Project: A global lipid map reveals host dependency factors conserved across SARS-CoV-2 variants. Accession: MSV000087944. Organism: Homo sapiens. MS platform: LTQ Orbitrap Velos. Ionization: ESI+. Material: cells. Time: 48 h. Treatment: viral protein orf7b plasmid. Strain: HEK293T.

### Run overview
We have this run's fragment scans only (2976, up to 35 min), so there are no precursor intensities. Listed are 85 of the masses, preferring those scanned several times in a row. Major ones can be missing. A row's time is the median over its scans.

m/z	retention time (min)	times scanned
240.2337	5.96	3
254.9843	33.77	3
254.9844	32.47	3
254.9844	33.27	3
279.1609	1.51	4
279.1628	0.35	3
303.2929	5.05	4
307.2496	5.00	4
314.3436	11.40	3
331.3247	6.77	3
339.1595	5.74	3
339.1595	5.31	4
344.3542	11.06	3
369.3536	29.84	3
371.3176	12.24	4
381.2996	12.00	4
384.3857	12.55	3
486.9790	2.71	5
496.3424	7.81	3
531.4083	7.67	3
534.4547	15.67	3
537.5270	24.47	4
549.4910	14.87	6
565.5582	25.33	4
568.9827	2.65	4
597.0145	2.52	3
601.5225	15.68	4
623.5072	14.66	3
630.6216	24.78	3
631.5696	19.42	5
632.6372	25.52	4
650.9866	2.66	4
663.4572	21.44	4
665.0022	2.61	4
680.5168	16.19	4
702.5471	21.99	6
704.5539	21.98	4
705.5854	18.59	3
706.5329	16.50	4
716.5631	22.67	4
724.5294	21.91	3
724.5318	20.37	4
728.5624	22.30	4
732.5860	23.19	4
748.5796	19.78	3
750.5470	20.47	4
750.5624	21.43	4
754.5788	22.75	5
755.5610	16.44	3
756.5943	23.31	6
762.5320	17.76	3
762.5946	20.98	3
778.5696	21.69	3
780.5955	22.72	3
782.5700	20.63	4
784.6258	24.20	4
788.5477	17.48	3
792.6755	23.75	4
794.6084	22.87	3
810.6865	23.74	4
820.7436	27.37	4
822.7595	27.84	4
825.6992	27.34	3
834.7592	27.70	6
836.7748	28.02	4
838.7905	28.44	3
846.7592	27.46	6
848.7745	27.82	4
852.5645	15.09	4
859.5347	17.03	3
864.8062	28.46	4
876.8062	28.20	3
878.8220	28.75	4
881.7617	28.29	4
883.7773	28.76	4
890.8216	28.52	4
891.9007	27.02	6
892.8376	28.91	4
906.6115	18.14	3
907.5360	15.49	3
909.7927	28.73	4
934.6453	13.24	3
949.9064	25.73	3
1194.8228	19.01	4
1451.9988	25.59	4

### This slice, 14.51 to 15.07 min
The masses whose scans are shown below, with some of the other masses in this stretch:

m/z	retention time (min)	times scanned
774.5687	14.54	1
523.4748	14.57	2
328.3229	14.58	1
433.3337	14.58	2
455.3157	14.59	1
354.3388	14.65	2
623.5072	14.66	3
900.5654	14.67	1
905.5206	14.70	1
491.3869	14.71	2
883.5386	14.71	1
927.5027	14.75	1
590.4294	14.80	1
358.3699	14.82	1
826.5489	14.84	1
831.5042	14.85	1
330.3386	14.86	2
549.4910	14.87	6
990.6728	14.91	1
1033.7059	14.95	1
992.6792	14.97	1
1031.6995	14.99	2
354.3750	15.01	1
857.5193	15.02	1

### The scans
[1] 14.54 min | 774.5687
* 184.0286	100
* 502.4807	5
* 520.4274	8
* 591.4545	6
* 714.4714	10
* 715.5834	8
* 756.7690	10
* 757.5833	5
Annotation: Ion C42H81NO9P+, likely [M+H-H2O]+ of C42H82NO10P; structure open. A better scan would help confirm this.
Fragment ions:
  184.0286 C8H9O3P+•

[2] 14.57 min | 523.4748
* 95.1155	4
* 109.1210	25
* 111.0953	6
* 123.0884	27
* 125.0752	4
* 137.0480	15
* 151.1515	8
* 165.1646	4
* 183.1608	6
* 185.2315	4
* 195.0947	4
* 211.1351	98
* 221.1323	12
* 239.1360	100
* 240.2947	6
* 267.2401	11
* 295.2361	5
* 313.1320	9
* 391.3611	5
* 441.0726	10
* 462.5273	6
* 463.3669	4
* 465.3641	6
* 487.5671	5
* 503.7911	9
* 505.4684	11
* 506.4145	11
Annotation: Ion formula C33H63O4+; adduct and structure open. A better scan would help confirm this. Some main peaks are unassigned, so the spectrum may be mixed.

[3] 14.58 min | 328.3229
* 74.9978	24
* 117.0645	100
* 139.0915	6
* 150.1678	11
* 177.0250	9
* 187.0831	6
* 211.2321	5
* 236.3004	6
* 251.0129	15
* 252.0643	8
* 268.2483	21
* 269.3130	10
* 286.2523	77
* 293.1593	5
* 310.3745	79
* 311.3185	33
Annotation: Tentative composition C20H42NO2+. Some main peaks are unassigned, so the spectrum may be mixed.

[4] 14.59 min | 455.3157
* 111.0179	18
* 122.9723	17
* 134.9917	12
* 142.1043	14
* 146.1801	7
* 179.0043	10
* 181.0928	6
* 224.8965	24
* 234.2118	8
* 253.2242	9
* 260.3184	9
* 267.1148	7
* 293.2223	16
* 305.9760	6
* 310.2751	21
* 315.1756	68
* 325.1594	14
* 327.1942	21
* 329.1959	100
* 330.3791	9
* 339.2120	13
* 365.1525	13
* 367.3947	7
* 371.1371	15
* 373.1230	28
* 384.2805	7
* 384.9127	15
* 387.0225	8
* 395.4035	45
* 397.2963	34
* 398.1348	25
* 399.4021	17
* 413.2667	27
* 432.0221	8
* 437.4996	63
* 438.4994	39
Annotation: Tentative composition C27H44NaO4+. This ion alone may not settle the call. Some main peaks are unassigned, so the spectrum may be mixed.

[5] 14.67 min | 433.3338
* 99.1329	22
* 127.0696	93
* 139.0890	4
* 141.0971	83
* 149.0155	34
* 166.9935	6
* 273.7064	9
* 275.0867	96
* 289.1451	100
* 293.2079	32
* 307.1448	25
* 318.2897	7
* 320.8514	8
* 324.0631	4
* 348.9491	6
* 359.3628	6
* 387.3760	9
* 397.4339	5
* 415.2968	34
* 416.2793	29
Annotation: Tentative composition C27H45O4+. A better scan would help confirm this. Some main peaks are unassigned, so the spectrum may be mixed.

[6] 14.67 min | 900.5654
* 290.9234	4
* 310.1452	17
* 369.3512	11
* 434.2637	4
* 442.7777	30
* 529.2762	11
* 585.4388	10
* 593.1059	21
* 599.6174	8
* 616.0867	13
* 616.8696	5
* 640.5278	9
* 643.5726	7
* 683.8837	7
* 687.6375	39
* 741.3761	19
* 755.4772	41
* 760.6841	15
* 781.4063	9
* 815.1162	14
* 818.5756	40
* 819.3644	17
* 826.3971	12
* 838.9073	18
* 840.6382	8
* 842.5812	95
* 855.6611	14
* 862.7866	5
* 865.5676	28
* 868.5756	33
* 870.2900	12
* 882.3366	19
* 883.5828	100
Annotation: Tentative composition C47H83NO13P+. A better scan would help confirm this.

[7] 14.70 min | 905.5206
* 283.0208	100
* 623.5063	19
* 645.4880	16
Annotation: Lipid PI 38:6 (C47H79O13P, [M+Na]+); chains and positions are not fixed.
Fragment ions:
  283.0208 C6H13NaO9P+

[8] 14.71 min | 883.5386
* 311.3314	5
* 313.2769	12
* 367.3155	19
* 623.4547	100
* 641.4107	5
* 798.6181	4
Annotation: Appears at about the same time as scan 7, and the two masses fit one molecule, C47H79O13P, as [M+Na]+ there and [M+H]+ here. A weak lead: PI 38:6, C47H79O13P, [M+H]+. A better scan would help confirm this.
Fragment ions:
  623.4547 C36H63O8+

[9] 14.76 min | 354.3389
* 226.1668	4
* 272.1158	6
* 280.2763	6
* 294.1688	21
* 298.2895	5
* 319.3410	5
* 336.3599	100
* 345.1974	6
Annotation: Tentative composition C22H44NO2+. Some main peaks are unassigned, so the spectrum may be mixed.

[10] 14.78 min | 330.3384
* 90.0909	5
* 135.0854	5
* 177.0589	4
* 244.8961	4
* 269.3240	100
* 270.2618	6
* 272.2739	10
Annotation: Tentative composition C20H44NO2+. Some main peaks are unassigned, so the spectrum may be mixed.

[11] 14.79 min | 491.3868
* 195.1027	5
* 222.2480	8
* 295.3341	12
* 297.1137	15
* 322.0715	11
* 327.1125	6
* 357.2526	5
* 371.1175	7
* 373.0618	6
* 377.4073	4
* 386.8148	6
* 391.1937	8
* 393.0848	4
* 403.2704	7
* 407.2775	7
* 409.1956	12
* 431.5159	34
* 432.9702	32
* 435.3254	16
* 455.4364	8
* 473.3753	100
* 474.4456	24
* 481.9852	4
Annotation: Tentative composition C29H51N2O4+. Some main peaks are unassigned, so the spectrum may be mixed.

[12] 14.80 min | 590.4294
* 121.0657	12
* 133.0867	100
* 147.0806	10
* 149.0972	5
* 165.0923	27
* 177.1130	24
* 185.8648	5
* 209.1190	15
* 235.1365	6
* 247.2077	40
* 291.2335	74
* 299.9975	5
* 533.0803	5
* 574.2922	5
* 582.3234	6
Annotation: Tentatively CCCCCCCCCc1ccc(OCCOCCOCCOCCOCCOCCOCCOCCO)cc1 or a related isomer (C31H56O9, [M+NH4]+).
Possible structures for C31H56O9 [M+NH4]+ (probability):
  CCCCCCCCCc1ccc(OCCOCCOCCOCCOCCOCCOCCOCCO)cc1, p=0.34
  CCC(C)CCC(CC)c1ccc(OCCOCCOCCOCCOCCOCCOCCOCCO)cc1, p=0.04
  CCCCCCC(C)(C)c1ccc(OCCOCCOCCOCCOCCOCCOCCOCCO)cc1, p=0.04
  CCCCC(CCCC)c1ccc(OCCOCCOCCOCCOCCOCCOCCOCCO)cc1, p=0.03
  not listed, p=0.55
Fragment ions:
  291.2335 C19H31O2+
  247.2077 C17H27O+
  209.1190 C12H17O3+
  165.0923 C10H13O2+
  149.0972 C10H13O+
  147.0806 C10H11O+
  121.0657 C8H9O+

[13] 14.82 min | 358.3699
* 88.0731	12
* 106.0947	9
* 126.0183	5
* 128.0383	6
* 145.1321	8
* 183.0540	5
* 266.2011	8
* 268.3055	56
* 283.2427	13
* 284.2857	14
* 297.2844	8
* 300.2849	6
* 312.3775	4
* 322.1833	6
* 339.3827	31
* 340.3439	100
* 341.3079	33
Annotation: Tentative composition C22H48NO2+.

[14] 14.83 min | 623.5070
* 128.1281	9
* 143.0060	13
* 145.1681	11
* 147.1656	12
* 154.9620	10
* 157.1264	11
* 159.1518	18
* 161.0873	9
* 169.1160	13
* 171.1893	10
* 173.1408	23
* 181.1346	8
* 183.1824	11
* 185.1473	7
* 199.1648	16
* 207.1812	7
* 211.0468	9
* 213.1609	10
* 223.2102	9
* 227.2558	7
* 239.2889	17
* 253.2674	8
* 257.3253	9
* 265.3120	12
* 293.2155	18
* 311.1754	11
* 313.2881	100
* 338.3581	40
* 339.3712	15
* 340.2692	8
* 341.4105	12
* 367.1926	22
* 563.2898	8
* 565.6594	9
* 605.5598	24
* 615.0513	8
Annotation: Ion formula C41H67O4+; adduct and structure open. A better scan would help confirm this. Some main peaks are unassigned, so the spectrum may be mixed.

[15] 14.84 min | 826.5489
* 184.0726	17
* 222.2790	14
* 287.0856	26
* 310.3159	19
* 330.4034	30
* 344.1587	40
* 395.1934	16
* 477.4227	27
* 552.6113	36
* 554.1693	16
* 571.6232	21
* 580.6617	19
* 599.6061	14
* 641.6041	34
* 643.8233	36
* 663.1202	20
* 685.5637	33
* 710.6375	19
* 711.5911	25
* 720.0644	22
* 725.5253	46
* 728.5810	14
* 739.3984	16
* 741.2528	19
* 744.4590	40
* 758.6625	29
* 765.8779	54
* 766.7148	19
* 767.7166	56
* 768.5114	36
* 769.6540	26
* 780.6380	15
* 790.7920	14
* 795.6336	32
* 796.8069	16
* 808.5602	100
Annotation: Tentative composition C41H81NO13P+. This ion alone may not settle the call.

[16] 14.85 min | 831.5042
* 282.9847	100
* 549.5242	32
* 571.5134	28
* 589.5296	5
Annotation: Ion C41H77NaO13P+, likely [M+Na]+ of C41H77O13P; structure open. Likely class: Glycerophospholipids. A better scan would help confirm this.
Fragment ions:
  571.5134 C38H67O3+
  549.5242 C34H70NaO3+
  282.9847 C5H9NaO10P+

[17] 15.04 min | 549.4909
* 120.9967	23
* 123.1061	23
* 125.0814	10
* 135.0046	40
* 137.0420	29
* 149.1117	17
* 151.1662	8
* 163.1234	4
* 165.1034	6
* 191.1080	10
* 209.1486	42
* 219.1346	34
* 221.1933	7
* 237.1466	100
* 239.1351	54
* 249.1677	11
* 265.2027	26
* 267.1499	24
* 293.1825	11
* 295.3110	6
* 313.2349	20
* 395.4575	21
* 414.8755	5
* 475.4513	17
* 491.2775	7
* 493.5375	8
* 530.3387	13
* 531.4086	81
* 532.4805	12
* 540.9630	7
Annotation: Ion formula C35H65O4+; adduct and structure open. A better scan would help confirm this. Some main peaks are unassigned, so the spectrum may be mixed.

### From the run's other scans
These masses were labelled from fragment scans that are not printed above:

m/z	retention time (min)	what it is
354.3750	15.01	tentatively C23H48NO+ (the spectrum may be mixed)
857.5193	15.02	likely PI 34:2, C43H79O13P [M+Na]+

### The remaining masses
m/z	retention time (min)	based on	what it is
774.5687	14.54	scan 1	probably C42H82NO10P [M+H-H2O]+
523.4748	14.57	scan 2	probably C33H63O4+ (the spectrum may be mixed)
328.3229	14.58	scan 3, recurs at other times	tentatively C20H42NO2+ (the spectrum may be mixed) (perhaps background, or a peak's tail)
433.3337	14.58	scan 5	tentatively C27H45O4+ (the spectrum may be mixed)
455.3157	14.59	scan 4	tentatively C27H44NaO4+ (the spectrum may be mixed)
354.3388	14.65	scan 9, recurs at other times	tentatively C22H44NO2+ (the spectrum may be mixed) (perhaps background, or a peak's tail)
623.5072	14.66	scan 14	probably C41H67O4+ (the spectrum may be mixed)
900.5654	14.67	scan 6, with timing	probably [M+NH4]+ of the molecule that gives 905.5206 (PI 38:6)
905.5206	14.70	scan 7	PI 38:6, C47H79O13P [M+Na]+
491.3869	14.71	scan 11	tentatively C29H51N2O4+ (the spectrum may be mixed)
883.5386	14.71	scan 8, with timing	probably [M+H]+ of the molecule that gives 905.5206 (PI 38:6)
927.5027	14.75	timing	probably [M+2Na-H]+ of the molecule that gives 905.5206 (PI 38:6)
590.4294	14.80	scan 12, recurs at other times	tentatively CCCCCCCCCc1ccc(OCCOCCOCCOCCOCCOCCOCCOCCO)cc1 or an isomer, C31H56O9 [M+NH4]+, usually a lab contaminant (perhaps background, or a peak's tail)
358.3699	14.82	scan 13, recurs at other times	tentatively C22H48NO2+ (perhaps background, or a peak's tail)
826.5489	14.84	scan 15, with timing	probably [M+NH4]+ of the molecule that gives 831.5042 (C41H77O13P)
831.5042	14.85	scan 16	probably C41H77O13P [M+Na]+
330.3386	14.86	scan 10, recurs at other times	tentatively C20H44NO2+ (the spectrum may be mixed) (perhaps background, or a peak's tail)
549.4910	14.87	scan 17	probably C35H65O4+ (the spectrum may be mixed)
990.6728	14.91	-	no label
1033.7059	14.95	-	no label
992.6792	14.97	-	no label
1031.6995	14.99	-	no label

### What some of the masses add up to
- At 14.70 min, 4 masses probably come from one molecule, PI 38:6 (C47H79O13P): 905.5206 [M+Na]+, 883.5386 [M+H]+, 900.5654 [M+NH4]+ and 927.5027 [M+2Na-H]+.
- At 14.85 min, 2 masses probably come from one molecule, C41H77O13P: 831.5042 [M+Na]+ and 826.5489 [M+NH4]+.